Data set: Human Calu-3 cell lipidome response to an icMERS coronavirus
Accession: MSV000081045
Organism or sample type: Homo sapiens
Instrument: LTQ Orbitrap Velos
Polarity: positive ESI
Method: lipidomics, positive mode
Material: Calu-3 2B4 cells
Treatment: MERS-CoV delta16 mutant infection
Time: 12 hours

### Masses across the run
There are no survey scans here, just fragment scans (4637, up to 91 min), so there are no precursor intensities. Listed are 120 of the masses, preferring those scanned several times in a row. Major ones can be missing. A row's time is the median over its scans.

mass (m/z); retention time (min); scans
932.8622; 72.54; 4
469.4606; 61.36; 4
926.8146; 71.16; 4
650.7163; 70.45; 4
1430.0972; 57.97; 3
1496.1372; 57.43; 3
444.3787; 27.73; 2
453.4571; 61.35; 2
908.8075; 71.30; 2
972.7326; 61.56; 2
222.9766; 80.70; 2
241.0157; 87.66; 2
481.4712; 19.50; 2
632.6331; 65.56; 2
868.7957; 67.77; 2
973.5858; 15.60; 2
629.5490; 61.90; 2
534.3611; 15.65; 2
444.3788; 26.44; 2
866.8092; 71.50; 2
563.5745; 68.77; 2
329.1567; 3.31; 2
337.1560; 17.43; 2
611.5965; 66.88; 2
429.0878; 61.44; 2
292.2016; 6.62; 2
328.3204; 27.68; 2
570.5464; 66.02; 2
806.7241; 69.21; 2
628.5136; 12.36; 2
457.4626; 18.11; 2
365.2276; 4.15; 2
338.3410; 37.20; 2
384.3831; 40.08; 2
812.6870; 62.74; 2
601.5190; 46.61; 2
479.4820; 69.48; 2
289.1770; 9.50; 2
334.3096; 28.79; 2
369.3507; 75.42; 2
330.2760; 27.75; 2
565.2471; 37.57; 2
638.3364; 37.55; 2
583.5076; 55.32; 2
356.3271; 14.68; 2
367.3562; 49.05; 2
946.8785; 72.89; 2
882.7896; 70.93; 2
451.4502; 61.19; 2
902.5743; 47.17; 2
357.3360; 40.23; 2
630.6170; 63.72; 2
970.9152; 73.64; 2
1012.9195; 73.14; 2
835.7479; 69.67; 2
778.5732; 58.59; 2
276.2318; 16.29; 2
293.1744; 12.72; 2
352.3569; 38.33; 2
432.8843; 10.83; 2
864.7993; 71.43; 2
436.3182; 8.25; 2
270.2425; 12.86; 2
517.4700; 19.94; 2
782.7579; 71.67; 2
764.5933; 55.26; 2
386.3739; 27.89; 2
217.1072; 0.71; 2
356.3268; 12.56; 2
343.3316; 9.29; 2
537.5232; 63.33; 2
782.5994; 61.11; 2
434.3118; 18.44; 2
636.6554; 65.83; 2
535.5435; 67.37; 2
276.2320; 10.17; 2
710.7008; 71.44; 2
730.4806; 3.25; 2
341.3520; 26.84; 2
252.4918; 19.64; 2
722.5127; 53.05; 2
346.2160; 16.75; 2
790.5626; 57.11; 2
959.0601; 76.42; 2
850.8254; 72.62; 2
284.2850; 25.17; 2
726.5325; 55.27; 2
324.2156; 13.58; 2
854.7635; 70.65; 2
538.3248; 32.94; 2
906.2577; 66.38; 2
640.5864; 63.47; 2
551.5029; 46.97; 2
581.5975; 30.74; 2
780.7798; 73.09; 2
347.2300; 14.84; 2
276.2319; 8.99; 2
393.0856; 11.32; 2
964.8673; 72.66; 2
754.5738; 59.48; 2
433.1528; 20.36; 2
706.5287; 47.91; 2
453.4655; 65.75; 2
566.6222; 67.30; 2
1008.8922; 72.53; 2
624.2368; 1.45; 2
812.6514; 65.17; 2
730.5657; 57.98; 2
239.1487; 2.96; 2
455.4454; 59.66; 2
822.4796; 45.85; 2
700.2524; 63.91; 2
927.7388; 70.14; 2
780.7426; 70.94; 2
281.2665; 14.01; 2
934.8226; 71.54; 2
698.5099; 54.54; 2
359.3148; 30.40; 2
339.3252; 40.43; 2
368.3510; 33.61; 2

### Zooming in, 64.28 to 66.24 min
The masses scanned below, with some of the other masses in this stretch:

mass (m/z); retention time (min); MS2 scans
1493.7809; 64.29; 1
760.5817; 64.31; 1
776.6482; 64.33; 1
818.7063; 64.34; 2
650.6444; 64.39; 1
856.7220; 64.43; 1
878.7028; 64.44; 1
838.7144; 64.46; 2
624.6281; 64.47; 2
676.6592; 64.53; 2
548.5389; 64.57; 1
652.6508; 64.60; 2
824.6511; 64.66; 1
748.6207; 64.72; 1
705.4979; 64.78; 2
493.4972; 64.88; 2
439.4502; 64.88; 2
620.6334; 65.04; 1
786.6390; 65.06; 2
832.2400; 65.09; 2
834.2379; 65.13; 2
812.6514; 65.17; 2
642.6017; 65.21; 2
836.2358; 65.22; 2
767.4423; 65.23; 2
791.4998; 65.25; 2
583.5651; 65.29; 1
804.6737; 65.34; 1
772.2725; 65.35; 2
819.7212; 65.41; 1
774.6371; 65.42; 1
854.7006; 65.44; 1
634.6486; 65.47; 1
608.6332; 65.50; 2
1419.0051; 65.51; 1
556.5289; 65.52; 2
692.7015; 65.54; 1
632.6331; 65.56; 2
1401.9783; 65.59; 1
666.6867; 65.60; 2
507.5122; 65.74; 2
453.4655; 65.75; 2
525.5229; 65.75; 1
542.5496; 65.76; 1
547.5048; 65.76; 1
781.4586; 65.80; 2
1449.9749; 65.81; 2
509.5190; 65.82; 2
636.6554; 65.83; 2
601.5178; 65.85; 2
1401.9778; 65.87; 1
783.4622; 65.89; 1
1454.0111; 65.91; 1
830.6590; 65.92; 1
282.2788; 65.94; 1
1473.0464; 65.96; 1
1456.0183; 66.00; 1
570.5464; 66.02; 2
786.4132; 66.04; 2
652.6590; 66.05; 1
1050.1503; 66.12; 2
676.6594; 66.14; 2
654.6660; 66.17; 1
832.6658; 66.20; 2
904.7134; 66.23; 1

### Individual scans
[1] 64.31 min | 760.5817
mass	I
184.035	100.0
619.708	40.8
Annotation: Best ion formula, uncertain: C42H83NO8P+. A better scan would help confirm this.

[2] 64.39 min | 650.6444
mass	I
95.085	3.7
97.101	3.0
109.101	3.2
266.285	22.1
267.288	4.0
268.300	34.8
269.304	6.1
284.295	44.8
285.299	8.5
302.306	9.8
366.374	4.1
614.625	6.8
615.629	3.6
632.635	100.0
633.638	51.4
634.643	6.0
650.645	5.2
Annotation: Tentatively the lipid Cer 42:1;O2 (C42H83NO3, [M+H]+).
Peak assignments:
266.285 C18H36N+
268.300 C18H38N+
284.295 C18H38NO+
302.306 C18H40NO2+
366.374 C24H48NO+
614.625 C42H80NO+ loss of 2 H2O
632.635 C42H82NO2+ loss of H2O
650.645 C42H84NO3+ (precursor)

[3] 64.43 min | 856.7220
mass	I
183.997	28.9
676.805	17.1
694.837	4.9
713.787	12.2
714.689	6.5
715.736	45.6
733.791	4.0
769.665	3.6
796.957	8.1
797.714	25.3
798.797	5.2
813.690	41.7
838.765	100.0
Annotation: Best ion formula, uncertain: C50H98NO9+. A better scan would help confirm this. Much of the strong signal is not assigned to this ion.

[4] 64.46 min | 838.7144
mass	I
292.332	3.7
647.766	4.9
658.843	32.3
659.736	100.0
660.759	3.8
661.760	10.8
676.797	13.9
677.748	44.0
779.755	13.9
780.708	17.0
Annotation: The ion is C50H96NO8+. A better scan would help confirm this.

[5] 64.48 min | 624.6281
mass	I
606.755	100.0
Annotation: Best ion formula, uncertain: C40H82NO3+. Much of the strong signal is not assigned to this ion.

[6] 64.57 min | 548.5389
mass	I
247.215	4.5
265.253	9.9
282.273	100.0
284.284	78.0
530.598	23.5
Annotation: Best ion formula, uncertain: C36H70NO2+. A better scan would help confirm this. Much of the strong signal is not assigned to this ion.

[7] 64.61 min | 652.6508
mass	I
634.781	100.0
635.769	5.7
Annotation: Likely inorganic or metal-containing ion.

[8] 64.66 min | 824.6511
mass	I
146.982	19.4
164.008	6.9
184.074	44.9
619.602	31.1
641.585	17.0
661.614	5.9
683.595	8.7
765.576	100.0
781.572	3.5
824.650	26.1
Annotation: Best ion formula, uncertain: C46H92NNaO7P+.
Peak assignments:
146.982 C2H5NaO4P+
164.008 C2H8NNaO4P+
661.614 C43H81O4+
765.576 C43H83NaO7P+ loss of C3H9N
824.650 C46H92NNaO7P+ (precursor)

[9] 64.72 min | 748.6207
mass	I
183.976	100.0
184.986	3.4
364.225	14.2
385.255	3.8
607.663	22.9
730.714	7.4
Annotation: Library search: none. Tentative formulas, best first: C42H87NO7P+ 0.51. The first would be C42H86NO7P as [M+H]+.

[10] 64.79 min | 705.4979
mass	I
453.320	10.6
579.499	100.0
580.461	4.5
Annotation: Best ion formula, uncertain: C45H70O4P+. A better scan would help confirm this. Much of the strong signal is not assigned to this ion.

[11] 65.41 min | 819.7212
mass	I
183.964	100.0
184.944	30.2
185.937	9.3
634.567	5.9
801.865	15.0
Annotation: Best ion formula, uncertain: C47H98N2O6P+. The selected precursor is its M+2 isotope peak.

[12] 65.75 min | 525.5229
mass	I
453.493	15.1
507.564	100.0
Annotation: Best ion formula, uncertain: C34H69O3+. This ion alone may not settle the call. Much of the strong signal is not assigned to this ion.

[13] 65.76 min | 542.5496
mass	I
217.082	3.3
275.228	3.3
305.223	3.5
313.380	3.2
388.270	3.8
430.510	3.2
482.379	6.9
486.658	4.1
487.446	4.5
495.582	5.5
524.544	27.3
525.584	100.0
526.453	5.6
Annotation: Best ion formula, uncertain: C34H72NO3+. A better scan would help confirm this.

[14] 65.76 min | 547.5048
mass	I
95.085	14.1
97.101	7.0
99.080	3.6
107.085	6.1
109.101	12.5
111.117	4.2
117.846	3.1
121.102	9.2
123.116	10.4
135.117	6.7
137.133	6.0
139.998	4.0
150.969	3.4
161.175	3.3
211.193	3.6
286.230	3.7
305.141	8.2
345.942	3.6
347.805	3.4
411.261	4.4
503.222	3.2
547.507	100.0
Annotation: Best ion formula, uncertain: C34H68NaO3+. This ion alone may not settle the call.
Peak assignments:
95.085 C7H11+
97.101 C7H13+
99.080 C6H11O+
107.085 C8H11+
109.101 C8H13+
111.117 C8H15+
121.102 C9H13+
123.116 C9H15+
135.117 C10H15+
137.133 C10H17+
547.507 C34H68NaO3+ (precursor)

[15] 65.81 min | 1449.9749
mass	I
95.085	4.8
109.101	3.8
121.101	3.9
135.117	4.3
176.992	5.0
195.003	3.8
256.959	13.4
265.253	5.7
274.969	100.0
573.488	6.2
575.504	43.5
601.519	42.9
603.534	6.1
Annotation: Best ion formula, uncertain: C79H144NaO17P2+.
Peak assignments:
95.085 C7H11+
135.117 C10H15+
176.992 C3H7NaO5P+
256.959 C3H8NaO8P2+
265.253 C18H33O+
274.969 C3H10NaO9P2+

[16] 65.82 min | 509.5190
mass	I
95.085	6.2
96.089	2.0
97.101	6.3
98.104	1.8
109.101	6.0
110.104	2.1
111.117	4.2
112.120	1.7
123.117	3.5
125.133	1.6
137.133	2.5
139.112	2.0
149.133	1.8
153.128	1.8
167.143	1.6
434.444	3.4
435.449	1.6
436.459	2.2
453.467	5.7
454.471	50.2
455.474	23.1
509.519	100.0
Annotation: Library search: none. No formula scored well. By mass alone: 123.117 C9H15+, 111.117 C8H15+, 109.101 C8H13+, 97.101 C7H13+, 95.085 C7H11+.

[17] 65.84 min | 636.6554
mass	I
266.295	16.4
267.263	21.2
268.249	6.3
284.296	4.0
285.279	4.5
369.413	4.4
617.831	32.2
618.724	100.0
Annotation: Likely inorganic or metal-containing ion.

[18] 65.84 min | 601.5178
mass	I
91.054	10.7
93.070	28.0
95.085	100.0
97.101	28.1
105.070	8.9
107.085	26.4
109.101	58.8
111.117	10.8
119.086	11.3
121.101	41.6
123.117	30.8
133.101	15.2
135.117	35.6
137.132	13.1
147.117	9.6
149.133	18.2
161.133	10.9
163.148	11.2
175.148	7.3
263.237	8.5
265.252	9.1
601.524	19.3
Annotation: Best ion formula, uncertain: C39H69O4+.
Peak assignments:
91.054 C7H7+
93.070 C7H9+
95.085 C7H11+
97.101 C7H13+
105.070 C8H9+
107.085 C8H11+
109.101 C8H13+
111.117 C8H15+
119.086 C9H11+
121.101 C9H13+
123.117 C9H15+
133.101 C10H13+
135.117 C10H15+
137.132 C10H17+
147.117 C11H15+
149.133 C11H17+
161.133 C12H17+
163.148 C12H19+
175.148 C13H19+
263.237 C18H31O+
265.252 C18H33O+
601.524 C39H69O4+ (precursor)

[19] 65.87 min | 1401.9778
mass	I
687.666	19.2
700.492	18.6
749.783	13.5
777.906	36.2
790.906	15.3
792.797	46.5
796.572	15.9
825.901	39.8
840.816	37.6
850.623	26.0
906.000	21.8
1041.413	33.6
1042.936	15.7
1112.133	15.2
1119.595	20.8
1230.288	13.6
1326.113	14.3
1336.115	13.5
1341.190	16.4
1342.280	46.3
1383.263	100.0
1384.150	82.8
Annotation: Best ion formula, uncertain: C77H143O17P2+. This ion alone may not settle the call. Much of the strong signal is not assigned to this ion.

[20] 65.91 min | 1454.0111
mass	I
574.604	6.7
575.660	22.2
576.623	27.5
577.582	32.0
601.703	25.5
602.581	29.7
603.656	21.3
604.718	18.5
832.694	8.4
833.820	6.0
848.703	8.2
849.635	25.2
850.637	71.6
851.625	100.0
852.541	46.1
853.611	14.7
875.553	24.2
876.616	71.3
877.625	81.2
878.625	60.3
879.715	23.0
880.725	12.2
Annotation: Best ion formula, uncertain: C81H147O17P2+. This ion alone may not settle the call. Much of the strong signal is not assigned to this ion.

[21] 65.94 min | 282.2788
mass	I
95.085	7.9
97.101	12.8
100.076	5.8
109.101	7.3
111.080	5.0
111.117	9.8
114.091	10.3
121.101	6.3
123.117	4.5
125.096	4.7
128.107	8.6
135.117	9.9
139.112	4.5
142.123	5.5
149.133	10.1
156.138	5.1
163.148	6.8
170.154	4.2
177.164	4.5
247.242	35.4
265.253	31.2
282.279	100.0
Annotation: Tentatively the lipid FA 18:1 amide (C18H35NO, [M+H]+).
Peak assignments:
95.085 C7H11+ loss of C11H25NO
97.101 C7H13+ loss of C11H23NO
100.076 C5H10NO+ loss of C13H26
109.101 C8H13+ loss of C10H23NO
111.080 C7H11O+ loss of C11H25N
111.117 C8H15+ loss of C10H21NO
114.091 C6H12NO+ loss of C12H24
121.101 C9H13+
123.117 C9H15+ loss of C9H21NO
125.096 C8H13O+ loss of C10H23N
128.107 C7H14NO+ loss of C11H22
135.117 C10H15+
139.112 C9H15O+ loss of C9H21N
142.123 C8H16NO+ loss of C10H20
149.133 C11H17+
156.138 C9H18NO+ loss of C9H18
170.154 C10H20NO+ loss of C8H16
247.242 C18H31+ loss of H2O + NH3
265.253 C18H33O+ loss of NH3
282.279 C18H36NO+ (precursor)

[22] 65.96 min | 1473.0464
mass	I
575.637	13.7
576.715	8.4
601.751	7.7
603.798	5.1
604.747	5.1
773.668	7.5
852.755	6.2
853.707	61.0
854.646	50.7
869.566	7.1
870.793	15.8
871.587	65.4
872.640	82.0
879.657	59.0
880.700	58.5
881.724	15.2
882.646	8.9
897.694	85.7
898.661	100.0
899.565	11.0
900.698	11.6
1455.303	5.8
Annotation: Best ion formula, uncertain: C81H152NO17P2+. A better scan would help confirm this. Much of the strong signal is not assigned to this ion.

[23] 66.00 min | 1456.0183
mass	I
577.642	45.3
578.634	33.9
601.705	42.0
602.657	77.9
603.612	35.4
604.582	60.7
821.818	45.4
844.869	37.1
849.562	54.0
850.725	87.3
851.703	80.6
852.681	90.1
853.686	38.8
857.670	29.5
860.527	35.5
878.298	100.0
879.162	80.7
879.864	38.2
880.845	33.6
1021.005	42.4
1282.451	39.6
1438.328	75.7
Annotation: Best ion formula, uncertain: C81H149O17P2+. This ion alone may not settle the call. Much of the strong signal is not assigned to this ion.

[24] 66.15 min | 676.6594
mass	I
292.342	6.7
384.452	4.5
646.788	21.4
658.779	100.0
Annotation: The ion is C44H86NO3+. A better scan would help confirm this. Much of the strong signal is not assigned to this ion.

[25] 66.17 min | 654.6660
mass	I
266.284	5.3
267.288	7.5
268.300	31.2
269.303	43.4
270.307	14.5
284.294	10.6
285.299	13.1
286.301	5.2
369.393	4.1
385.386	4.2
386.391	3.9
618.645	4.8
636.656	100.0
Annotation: The ion is C42H86NO3+. The selected precursor is its M+2 isotope peak.

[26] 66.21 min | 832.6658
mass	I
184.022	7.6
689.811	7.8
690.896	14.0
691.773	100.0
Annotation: Best ion formula, uncertain: C47H93NO8P+. The selected precursor is its M+2 isotope peak.

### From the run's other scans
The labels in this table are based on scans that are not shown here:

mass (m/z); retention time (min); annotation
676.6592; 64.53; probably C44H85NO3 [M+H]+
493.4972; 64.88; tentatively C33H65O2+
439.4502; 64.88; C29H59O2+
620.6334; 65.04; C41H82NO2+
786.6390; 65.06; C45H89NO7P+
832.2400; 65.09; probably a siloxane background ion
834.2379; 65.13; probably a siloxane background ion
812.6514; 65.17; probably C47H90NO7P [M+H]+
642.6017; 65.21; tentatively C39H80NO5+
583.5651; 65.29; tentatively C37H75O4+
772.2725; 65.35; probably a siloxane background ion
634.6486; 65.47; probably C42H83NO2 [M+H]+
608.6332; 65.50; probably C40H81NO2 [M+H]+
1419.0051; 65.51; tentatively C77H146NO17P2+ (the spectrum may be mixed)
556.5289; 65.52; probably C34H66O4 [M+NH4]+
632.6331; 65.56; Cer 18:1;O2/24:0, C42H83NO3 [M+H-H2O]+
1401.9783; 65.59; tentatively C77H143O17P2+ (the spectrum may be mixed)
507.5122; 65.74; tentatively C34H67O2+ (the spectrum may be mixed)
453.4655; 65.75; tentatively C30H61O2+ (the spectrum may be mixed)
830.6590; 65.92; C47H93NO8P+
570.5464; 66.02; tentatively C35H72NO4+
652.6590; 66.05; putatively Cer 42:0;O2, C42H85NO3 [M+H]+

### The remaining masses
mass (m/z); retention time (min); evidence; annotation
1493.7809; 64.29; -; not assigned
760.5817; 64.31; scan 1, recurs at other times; tentatively C42H83NO8P+ (perhaps background, or a peak's tail)
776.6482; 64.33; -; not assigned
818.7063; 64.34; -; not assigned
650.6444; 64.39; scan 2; tentatively Cer 42:1;O2, C42H83NO3 [M+H]+
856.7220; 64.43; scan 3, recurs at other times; tentatively C50H98NO9+ (the spectrum may be mixed) (perhaps background, or a peak's tail)
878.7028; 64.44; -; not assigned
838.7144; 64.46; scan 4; probably C50H96NO8+
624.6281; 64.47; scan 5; tentatively C40H82NO3+ (the spectrum may be mixed)
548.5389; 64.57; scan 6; tentatively C36H70NO2+ (the spectrum may be mixed)
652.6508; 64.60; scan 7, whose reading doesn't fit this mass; not assigned
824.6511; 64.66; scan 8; tentatively C46H92NNaO7P+
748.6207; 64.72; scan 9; not assigned
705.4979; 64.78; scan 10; tentatively C45H70O4P+ (the spectrum may be mixed)
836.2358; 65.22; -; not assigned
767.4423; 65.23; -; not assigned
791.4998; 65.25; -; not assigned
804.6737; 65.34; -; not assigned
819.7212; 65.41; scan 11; perhaps an isotope peak of C47H98N2O6P+
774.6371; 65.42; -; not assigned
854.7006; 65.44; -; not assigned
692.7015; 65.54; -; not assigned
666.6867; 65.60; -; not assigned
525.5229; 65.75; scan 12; tentatively C34H69O3+ (the spectrum may be mixed)
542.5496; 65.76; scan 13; tentatively C34H72NO3+
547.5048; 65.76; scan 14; tentatively C34H68NaO3+
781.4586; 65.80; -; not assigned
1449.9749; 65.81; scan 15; tentatively C79H144NaO17P2+
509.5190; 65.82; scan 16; not assigned
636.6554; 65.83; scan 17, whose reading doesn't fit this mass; not assigned
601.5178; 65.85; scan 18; tentatively C39H69O4+
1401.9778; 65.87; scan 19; tentatively C77H143O17P2+ (the spectrum may be mixed)
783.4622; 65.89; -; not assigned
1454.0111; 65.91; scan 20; tentatively C81H147O17P2+ (the spectrum may be mixed)
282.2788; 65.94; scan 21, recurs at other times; tentatively FA 18:1 amide, C18H35NO [M+H]+, usually a lab contaminant (perhaps background, or a peak's tail)
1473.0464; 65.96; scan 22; tentatively C81H152NO17P2+ (the spectrum may be mixed)
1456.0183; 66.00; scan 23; tentatively C81H149O17P2+ (the spectrum may be mixed)
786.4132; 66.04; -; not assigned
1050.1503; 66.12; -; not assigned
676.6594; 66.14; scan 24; probably C44H86NO3+ (the spectrum may be mixed)
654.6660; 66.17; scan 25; perhaps an isotope peak of C42H86NO3+
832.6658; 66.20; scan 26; perhaps an isotope peak of C47H93NO8P+
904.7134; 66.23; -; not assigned